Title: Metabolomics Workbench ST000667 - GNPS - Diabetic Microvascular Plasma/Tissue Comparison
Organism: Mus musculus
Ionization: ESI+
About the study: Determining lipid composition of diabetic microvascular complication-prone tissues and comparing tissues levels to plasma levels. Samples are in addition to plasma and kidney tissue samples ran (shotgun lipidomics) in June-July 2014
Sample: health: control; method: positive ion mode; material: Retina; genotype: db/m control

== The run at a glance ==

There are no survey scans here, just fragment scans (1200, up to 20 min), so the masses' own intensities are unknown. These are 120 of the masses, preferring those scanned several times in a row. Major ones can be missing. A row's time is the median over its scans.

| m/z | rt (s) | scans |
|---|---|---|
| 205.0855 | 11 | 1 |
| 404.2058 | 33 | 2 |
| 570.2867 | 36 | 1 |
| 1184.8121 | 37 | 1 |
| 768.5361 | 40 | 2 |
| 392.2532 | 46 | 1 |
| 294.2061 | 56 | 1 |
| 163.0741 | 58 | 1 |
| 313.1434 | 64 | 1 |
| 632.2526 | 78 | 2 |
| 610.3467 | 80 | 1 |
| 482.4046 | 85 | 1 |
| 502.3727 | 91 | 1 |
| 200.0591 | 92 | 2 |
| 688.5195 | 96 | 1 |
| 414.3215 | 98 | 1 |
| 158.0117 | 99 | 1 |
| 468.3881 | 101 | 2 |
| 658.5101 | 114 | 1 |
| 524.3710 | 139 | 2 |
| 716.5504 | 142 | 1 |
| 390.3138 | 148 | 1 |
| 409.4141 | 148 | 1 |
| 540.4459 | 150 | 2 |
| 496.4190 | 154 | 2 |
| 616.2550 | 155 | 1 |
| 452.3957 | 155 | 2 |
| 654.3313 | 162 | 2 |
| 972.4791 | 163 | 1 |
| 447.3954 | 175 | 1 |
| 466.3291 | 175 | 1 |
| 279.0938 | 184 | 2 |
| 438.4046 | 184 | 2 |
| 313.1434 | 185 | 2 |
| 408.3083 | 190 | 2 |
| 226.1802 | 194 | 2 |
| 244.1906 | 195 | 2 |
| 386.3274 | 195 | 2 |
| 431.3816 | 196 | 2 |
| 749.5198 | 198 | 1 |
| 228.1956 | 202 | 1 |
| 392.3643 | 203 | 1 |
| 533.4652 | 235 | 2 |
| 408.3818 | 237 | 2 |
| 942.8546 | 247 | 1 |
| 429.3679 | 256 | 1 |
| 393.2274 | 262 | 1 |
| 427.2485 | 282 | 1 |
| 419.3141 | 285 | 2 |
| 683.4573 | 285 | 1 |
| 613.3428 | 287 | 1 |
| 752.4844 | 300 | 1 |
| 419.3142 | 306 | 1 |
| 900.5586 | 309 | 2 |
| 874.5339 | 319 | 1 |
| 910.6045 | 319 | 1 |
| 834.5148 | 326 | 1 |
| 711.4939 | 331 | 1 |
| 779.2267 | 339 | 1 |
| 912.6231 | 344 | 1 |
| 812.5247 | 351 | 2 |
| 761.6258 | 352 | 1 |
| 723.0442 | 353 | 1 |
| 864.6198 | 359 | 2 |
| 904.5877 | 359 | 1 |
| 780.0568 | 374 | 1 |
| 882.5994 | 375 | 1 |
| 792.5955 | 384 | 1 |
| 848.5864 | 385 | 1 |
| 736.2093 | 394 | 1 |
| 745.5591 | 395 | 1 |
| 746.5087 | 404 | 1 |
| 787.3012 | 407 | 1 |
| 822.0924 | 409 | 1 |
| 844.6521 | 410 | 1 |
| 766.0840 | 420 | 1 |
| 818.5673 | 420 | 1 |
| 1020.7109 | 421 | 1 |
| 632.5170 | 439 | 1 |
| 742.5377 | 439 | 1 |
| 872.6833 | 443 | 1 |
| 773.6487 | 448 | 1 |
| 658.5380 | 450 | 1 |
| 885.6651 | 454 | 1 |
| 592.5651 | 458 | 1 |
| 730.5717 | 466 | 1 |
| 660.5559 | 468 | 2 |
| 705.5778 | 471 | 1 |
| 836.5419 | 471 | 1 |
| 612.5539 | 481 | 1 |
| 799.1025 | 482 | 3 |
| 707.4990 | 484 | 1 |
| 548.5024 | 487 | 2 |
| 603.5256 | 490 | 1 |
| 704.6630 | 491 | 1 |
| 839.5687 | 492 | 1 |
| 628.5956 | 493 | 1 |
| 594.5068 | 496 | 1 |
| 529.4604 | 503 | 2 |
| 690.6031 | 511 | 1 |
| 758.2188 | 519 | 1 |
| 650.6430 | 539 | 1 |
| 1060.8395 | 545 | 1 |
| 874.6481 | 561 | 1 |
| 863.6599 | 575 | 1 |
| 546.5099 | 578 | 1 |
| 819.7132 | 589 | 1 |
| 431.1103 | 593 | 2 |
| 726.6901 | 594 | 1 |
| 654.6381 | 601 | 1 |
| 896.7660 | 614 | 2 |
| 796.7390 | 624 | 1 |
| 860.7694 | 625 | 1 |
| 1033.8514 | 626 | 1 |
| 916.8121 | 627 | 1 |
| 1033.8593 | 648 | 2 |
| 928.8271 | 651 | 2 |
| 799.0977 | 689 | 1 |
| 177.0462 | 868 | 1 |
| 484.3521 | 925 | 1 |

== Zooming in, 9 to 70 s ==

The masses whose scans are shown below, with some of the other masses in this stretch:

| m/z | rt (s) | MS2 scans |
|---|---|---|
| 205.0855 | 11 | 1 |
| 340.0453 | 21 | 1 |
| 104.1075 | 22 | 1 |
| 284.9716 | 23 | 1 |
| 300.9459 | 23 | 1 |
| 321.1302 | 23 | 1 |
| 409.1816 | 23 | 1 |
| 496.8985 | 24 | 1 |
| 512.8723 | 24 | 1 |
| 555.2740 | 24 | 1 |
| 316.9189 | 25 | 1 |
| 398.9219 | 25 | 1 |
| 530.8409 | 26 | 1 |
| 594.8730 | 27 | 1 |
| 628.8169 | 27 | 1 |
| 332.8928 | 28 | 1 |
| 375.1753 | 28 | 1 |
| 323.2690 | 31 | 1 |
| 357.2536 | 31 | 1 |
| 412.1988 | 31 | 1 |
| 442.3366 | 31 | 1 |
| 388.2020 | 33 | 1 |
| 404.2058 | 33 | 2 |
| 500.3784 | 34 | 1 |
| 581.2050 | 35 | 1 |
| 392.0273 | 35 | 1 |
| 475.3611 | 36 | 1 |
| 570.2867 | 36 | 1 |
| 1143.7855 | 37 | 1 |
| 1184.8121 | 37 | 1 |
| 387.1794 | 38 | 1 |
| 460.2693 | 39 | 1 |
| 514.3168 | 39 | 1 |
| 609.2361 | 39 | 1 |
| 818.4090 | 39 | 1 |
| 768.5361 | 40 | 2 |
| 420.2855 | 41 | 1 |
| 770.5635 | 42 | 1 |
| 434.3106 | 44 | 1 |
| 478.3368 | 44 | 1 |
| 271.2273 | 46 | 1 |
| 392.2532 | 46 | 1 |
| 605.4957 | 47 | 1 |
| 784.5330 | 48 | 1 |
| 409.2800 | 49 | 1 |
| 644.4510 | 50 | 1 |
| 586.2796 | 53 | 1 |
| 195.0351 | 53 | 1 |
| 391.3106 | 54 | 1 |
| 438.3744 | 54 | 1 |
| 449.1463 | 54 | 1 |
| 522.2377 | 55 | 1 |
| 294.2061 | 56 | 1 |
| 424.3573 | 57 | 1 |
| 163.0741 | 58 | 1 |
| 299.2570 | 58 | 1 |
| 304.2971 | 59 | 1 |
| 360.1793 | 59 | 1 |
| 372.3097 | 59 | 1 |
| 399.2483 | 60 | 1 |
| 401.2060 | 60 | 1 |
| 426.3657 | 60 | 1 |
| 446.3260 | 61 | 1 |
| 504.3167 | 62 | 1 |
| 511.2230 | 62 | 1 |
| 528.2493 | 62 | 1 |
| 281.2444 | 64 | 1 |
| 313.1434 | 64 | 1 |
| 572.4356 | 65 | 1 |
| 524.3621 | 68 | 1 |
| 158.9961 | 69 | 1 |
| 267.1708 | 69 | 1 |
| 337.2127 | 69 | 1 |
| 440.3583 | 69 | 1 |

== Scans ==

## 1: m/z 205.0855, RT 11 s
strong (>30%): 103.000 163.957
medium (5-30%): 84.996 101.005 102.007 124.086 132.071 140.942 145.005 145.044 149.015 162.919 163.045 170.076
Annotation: No confident formula. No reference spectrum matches.

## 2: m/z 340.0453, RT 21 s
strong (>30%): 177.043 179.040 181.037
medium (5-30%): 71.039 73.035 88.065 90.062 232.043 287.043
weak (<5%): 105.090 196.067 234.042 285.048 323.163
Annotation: Formula candidates: C12H15NNaO7S+, score 0.19. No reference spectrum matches.

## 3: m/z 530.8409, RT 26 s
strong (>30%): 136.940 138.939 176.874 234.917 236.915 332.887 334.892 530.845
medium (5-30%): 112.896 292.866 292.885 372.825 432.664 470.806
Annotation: Reads as inorganic or metal-containing ion. (p = 0.80)

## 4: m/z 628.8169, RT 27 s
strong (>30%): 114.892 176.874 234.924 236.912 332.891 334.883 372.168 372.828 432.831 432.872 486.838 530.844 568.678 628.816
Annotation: Reads as inorganic or metal-containing ion. (p = 0.65)

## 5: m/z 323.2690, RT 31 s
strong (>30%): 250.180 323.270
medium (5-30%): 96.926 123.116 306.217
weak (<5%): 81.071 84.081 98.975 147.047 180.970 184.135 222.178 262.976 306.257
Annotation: Likely formula C19H34N2O2 ([M+H]+, ion C19H35N2O2+). (p = 0.76).
Peak formulas, by exact mass: 84.081 = C5H10N+; 123.116 = C9H15+; 250.180 = C15H24NO2+; 323.270 = C19H35N2O2+ (precursor)
Ranked candidates for C19H34N2O2 [M+H]+: CCC(C)Cc1c(C)c(O)n(C2CC(C)(C)NC(C)(C)C2)c1O 0.20; CCCCCCC1CC(=O)N(C2CC(C)(C)NC(C)(C)C2)C1=O (in silico) 0.12; CCC(C)C1C(=O)N(C2CC(C)(C)NC(C)(C)C2)C(=O)C1(C)C 0.06; none of these 0.62

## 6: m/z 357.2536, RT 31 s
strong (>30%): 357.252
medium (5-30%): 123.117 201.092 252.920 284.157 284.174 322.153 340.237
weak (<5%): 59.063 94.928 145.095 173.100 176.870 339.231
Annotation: Low-mass fragments fit 123.117 C9H15+. No confident formula. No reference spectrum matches.

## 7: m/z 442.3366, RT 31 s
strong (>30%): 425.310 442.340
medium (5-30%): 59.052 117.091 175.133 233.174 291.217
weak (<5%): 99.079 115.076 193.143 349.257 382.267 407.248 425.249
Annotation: [M+NH4]+ of C21H44O8; probably PPG (7), CC(O)COC(C)COC(C)COC(C)COC(C)COC(C)COC(C)CO or a near isomer. (p = 0.77). Class: Organooxygen compounds.
Peak formulas, by exact mass: 117.091 = C6H13O2+; 175.133 = C9H19O3+; 233.174 = C12H25O4+; 425.310 = C21H45O8+; 442.340 = C21H48NO8+ (precursor)
Ranked candidates for C21H44O8 [M+NH4]+: PPG (7), CC(O)COC(C)COC(C)COC(C)COC(C)COC(C)COC(C)CO 0.41; CC(O)COCC(C)OCC(C)OCC(C)OCC(C)OCC(C)OCC(C)O 0.07; OCCCOCCCOCCCOCCCOCCCOCCCOCCCO 0.06; none of these 0.46

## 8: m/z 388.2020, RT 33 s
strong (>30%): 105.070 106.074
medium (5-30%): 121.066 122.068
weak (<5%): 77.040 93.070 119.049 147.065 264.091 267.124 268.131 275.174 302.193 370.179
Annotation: Low-mass fragments fit 121.066 C8H9O+, 105.070 C8H9+. No confident formula. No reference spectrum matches.

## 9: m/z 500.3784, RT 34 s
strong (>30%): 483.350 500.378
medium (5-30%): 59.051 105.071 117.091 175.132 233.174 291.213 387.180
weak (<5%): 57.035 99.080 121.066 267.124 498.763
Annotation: Tentatively PPG (8), CC(O)COC(C)COC(C)COC(C)COC(C)COC(C)COC(C)COC(C)CO (C24H50O9, [M+NH4]+). (p = 0.65). Class: Organooxygen compounds. This scan alone may not settle the call.
Peak formulas, by exact mass: 117.091 = C6H13O2+; 121.066 = C8H9O+; 175.132 = C9H19O3+; 233.174 = C12H25O4+; 483.350 = C24H51O9+; 500.378 = C24H54NO9+ (precursor)
Ranked candidates for C24H50O9 [M+NH4]+: PPG (8), CC(O)COC(C)COC(C)COC(C)COC(C)COC(C)COC(C)COC(C)CO 0.65; CC(O)COC(C)COC(C)COC(C)COCC(C)OCC(C)OCC(C)OCC(C)O 0.06; OCCCOCCCOCCCOCCCOCCCOCCCOCCCOCCCO 0.04; none of these 0.25

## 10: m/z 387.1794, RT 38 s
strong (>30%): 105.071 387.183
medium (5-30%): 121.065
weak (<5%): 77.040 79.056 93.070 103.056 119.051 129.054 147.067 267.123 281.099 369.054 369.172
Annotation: Low-mass fragments fit 121.065 C8H9O+. Formula candidates: C20H24FN4O3+, score 0.09. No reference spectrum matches.

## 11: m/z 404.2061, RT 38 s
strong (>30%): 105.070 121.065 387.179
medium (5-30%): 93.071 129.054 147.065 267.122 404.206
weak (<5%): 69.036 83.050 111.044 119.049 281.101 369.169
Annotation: Likely formula C22H26O6 ([M+NH4]+, ion C22H30NO6+). (p = 0.99).
Peak formulas, by exact mass: 105.070 = C8H9+; 121.065 = C8H9O+; 129.054 = C6H9O3+; 147.065 = C6H11O4+; 267.122 = C14H19O5+; 281.101 = C14H17O6+; 369.169 = C22H25O5+; 387.179 = C22H27O6+; 404.206 = C22H30NO6+ (precursor)
Ranked candidates for C22H26O6 [M+NH4]+: Cc1ccc(C2OC3COC(c4ccc(C)cc4)OC3C(C(O)CO)O2)cc1 0.47; Cc1cccc(C2OC3COC(c4cccc(C)c4)OC3C(C(O)CO)O2)c1 0.06; Cc1ccccc1C1OC2COC(c3ccccc3C)OC2C(C(O)CO)O1 0.05; Cc1ccc(C2OCC(C3OC(c4ccc(C)cc4)OC3C(O)CO)O2)cc1 0.04; none of these 0.38

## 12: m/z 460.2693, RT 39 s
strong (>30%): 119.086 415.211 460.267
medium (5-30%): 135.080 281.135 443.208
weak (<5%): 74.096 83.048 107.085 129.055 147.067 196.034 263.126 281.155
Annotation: Ion formula probably C26H38NO6+. (p = 0.59).
Peak formulas, by exact mass: 83.048 = C5H7O+; 119.086 = C9H11+; 129.055 = C6H9O3+; 135.080 = C9H11O+; 415.211 = C24H31O6+; 460.267 = C26H38NO6+ (precursor)

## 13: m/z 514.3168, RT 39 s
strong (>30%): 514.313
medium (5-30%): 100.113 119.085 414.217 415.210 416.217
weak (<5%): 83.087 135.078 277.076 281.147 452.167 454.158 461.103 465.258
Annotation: Low-mass fragments fit 119.085 C9H11+, 100.113 C6H14N+. No confident formula. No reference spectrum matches.

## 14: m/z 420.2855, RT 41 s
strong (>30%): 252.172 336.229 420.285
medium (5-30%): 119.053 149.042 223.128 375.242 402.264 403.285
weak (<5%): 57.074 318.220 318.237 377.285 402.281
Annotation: Ion formula probably C23H38N3O4+. (p = 0.79).
Peak formulas, by exact mass: 318.237 = C15H32N3O4+; 336.229 = C18H30N3O3+; 375.242 = C22H33NO4+•; 403.285 = C23H37N3O3+•; 420.285 = C23H38N3O4+ (precursor)

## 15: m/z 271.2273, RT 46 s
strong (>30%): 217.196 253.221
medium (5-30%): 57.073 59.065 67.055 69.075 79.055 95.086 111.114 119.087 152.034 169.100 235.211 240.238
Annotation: Ion formula probably C16H31O3+. This scan alone may not settle the call.

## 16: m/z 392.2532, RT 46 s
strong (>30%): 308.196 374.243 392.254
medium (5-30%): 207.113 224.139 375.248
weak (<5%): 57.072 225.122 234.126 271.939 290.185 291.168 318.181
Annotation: Ion formula probably C21H34N3O4+. (p = 0.75).
Peak formulas, by exact mass: 207.113 = C11H15N2O2+; 224.139 = C11H18N3O2+; 290.185 = C16H24N3O2+; 308.196 = C16H26N3O3+; 374.243 = C21H32N3O3+; 392.254 = C21H34N3O4+ (precursor)

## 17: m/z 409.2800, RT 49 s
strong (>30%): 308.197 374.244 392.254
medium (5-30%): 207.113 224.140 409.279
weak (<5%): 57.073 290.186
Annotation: Ion formula probably C21H37N4O4+. (p = 0.89).
Peak formulas, by exact mass: 207.113 = C11H15N2O2+; 224.140 = C11H18N3O2+; 308.197 = C16H26N3O3+; 374.244 = C21H32N3O3+; 392.254 = C21H34N3O4+; 409.279 = C21H37N4O4+ (precursor)
Ranked candidates for C21H33N3O4 [M+NH4]+: CC(C)(C)C(=O)Nc1cc(NC(=O)C(C)(C)C)c(O)c(NC(=O)C(C)(C)C)c1 (in silico) 0.17; none of these 0.83

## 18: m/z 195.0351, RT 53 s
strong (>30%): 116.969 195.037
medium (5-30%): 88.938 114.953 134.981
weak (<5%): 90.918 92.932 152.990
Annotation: Reads as inorganic or metal-containing ion. (p = 0.80)

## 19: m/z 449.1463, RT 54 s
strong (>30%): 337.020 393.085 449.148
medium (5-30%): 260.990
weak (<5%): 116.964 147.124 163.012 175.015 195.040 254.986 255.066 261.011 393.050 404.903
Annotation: Ion formula probably C19H31O8P2+. This scan alone may not settle the call. (p = 0.67).
Peak formulas, by exact mass: 393.085 = C15H23O8P2+; 449.148 = C19H31O8P2+ (precursor)
Ranked candidates for C19H30O8P2 [M+H]+: CC(C)(C)c1ccc(OP2(=O)OCC3(COP(=O)(O)OC3)CO2)c(C(C)(C)C)c1 0.32; none of these 0.68

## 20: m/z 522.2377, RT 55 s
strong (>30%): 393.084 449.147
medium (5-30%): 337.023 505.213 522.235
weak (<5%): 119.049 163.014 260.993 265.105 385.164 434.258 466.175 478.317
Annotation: No confident formula. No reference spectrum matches.

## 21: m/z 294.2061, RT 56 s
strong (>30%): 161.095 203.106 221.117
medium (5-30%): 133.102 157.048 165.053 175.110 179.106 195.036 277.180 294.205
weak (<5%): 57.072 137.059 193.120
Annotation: Ion formula C17H28NO3+; adduct and structure open. This scan alone may not settle the call. (p = 0.96).
Peak formulas, by exact mass: 133.102 = C10H13+; 137.059 = C8H9O2+; 161.095 = C11H13O+; 179.106 = C11H15O2+; 221.117 = C13H17O3+; 277.180 = C17H25O3+; 294.205 = C17H28NO3+ (precursor)

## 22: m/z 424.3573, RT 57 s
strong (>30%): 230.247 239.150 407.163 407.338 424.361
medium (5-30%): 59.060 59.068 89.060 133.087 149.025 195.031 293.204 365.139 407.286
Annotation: Low-mass fragments fit 133.087 C6H13O3+, 89.060 C4H9O2+, 59.060 C2H7N2+. No confident formula. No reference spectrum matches.

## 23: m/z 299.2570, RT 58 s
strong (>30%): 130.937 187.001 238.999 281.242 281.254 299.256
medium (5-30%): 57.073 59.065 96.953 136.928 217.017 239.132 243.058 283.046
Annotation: Ion formula probably C18H35O3+. Much of the strong signal is not assigned to this ion.

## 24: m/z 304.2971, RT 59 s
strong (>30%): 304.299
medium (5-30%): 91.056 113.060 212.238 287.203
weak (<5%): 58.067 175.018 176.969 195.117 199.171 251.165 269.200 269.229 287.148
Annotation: Ion formula probably C21H38N+. This scan alone may not settle the call.

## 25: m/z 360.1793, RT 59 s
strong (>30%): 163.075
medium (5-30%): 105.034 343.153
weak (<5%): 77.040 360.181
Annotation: [M+NH4]+ of C20H22O5; a weak lead is Di(propylene glycol) dibenzoate, CC(COCC(C)OC(=O)c1ccccc1)OC(=O)c1ccccc1 or something close to it. (p = 0.58).
Peak formulas, by exact mass: 105.034 = C7H5O+; 163.075 = C10H11O2+; 343.153 = C20H23O5+; 360.181 = C20H26NO5+ (precursor)
Ranked candidates for C20H22O5 [M+NH4]+: Di(propylene glycol) dibenzoate, CC(COCC(C)OC(=O)c1ccccc1)OC(=O)c1ccccc1 0.40; 3-(3-benzoyloxypropoxy)propyl benzoate, O=C(OCCCOCCCOC(=O)c1ccccc1)c1ccccc1 0.08; 2-(2-benzoyloxypropoxy)propyl benzoate, CC(COC(=O)c1ccccc1)OCC(C)OC(=O)c1ccccc1 0.04; 2-(1-benzoyloxypropan-2-yloxy)propyl benzoate, CC(COC(=O)c1ccccc1)OC(C)COC(=O)c1ccccc1 0.03; none of these 0.45

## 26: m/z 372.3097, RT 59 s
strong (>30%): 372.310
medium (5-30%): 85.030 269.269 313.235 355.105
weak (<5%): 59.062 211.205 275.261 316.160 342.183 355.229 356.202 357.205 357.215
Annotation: Ion formula C21H42NO4+; adduct and structure open.

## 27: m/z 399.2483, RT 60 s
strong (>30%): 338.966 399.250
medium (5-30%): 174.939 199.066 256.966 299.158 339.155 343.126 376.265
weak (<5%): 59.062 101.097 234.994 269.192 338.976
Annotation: Ion formula probably C18H40O7P+. This scan alone may not settle the call.

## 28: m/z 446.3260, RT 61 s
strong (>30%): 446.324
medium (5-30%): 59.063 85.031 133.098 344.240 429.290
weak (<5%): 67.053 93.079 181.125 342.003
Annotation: Ion formula probably C27H44NO4+.

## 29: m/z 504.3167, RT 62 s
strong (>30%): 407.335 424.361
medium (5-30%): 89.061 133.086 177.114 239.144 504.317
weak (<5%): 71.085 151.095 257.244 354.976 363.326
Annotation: Neutral losses: SO3 to 424.361. Low-mass fragments fit 133.086 C6H13O3+, 89.061 C4H9O2+. Formula candidates: C26H50NO4S2+, score 0.44. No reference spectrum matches.

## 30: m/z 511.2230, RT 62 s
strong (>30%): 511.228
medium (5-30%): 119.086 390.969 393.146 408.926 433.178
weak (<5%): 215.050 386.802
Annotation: Neutral losses: C6H6 to 433.178. Low-mass fragments fit 119.086 C9H11+. No confident formula. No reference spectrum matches.

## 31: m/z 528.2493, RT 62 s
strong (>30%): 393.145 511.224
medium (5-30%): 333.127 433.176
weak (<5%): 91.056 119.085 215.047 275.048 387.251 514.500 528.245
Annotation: Neutral losses: NH3 to 511.224. Formula candidates: C28H35FN3O6+, score 0.22. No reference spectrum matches.

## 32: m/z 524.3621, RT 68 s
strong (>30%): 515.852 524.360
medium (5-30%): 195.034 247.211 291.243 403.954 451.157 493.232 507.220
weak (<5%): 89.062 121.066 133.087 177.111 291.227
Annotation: Low-mass fragments fit 133.087 C6H13O3+. No confident formula. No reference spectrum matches.

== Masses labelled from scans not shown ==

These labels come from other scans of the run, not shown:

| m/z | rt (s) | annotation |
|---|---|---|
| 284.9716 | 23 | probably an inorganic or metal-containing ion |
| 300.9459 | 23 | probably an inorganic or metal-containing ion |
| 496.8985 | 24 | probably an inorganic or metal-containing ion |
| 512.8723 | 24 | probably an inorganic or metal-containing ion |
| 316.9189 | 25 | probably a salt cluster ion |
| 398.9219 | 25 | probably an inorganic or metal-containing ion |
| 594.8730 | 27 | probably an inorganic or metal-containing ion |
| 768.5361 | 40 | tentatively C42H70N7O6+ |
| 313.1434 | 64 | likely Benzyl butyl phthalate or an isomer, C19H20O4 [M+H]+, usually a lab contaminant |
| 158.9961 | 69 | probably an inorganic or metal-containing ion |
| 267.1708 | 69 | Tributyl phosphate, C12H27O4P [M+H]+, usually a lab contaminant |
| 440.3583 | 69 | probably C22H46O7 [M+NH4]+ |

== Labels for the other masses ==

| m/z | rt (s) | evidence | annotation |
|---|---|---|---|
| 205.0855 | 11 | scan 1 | not assigned |
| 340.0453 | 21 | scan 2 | not assigned |
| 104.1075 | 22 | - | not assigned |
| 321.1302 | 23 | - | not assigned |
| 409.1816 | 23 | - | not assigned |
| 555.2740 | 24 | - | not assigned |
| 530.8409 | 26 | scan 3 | probably an inorganic or metal-containing ion |
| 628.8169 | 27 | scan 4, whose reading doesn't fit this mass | not assigned |
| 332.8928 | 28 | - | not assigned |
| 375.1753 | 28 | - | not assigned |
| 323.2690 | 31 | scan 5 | probably C19H34N2O2 [M+H]+ |
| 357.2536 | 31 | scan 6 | not assigned |
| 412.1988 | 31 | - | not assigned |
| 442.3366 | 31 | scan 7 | likely PPG (7) or an isomer, C21H44O8 [M+NH4]+, usually a lab contaminant |
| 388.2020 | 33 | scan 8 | not assigned |
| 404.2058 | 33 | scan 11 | probably C22H26O6 [M+NH4]+ |
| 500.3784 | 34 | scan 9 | tentatively PPG (8), C24H50O9 [M+NH4]+, usually a lab contaminant |
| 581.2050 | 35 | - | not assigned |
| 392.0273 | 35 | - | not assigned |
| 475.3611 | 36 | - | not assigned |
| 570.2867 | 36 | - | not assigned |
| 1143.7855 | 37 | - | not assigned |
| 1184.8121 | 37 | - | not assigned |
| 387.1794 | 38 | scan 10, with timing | probably [M+H]+ of the molecule that gives 404.2058 (C22H26O6) |
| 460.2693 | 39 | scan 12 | tentatively C26H38NO6+ |
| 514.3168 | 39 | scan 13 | not assigned |
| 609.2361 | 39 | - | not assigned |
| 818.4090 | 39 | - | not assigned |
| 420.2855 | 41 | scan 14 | tentatively C23H38N3O4+ |
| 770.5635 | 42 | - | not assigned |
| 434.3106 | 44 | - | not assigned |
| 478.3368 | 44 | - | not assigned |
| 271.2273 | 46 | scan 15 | tentatively C16H31O3+ |
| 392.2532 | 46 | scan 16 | tentatively C21H34N3O4+ |
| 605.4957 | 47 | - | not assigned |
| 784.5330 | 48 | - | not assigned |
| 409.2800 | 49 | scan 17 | tentatively C21H37N4O4+ |
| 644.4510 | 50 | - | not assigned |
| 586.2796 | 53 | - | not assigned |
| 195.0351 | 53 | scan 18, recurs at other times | probably an inorganic or metal-containing ion (perhaps background, or a peak's tail) |
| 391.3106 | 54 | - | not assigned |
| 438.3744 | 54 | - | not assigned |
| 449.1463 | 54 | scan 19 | tentatively C19H31O8P2+ |
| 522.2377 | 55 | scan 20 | not assigned |
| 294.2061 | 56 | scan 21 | probably C17H28NO3+ |
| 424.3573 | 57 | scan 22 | not assigned |
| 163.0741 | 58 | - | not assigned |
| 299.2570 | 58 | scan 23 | tentatively C18H35O3+ (the spectrum may be mixed) |
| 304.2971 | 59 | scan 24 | tentatively C21H38N+ |
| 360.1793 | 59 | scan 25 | tentatively Di(propylene glycol) dibenzoate or an isomer, C20H22O5 [M+NH4]+, usually a lab contaminant |
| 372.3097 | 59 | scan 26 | probably C21H42NO4+ |
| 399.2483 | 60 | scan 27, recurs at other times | tentatively C18H40O7P+ (perhaps background, or a peak's tail) |
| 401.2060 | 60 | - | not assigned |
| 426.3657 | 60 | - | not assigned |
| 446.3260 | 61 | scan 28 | tentatively C27H44NO4+ |
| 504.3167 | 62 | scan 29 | not assigned |
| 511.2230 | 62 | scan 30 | not assigned |
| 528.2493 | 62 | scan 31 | not assigned |
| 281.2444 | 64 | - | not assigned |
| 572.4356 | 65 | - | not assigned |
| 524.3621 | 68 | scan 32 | not assigned |
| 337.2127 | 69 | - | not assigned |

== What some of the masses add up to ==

- At 33 s, 2 masses probably come from one molecule, C22H26O6: 404.2058 [M+NH4]+ and 387.1794 [M+H]+.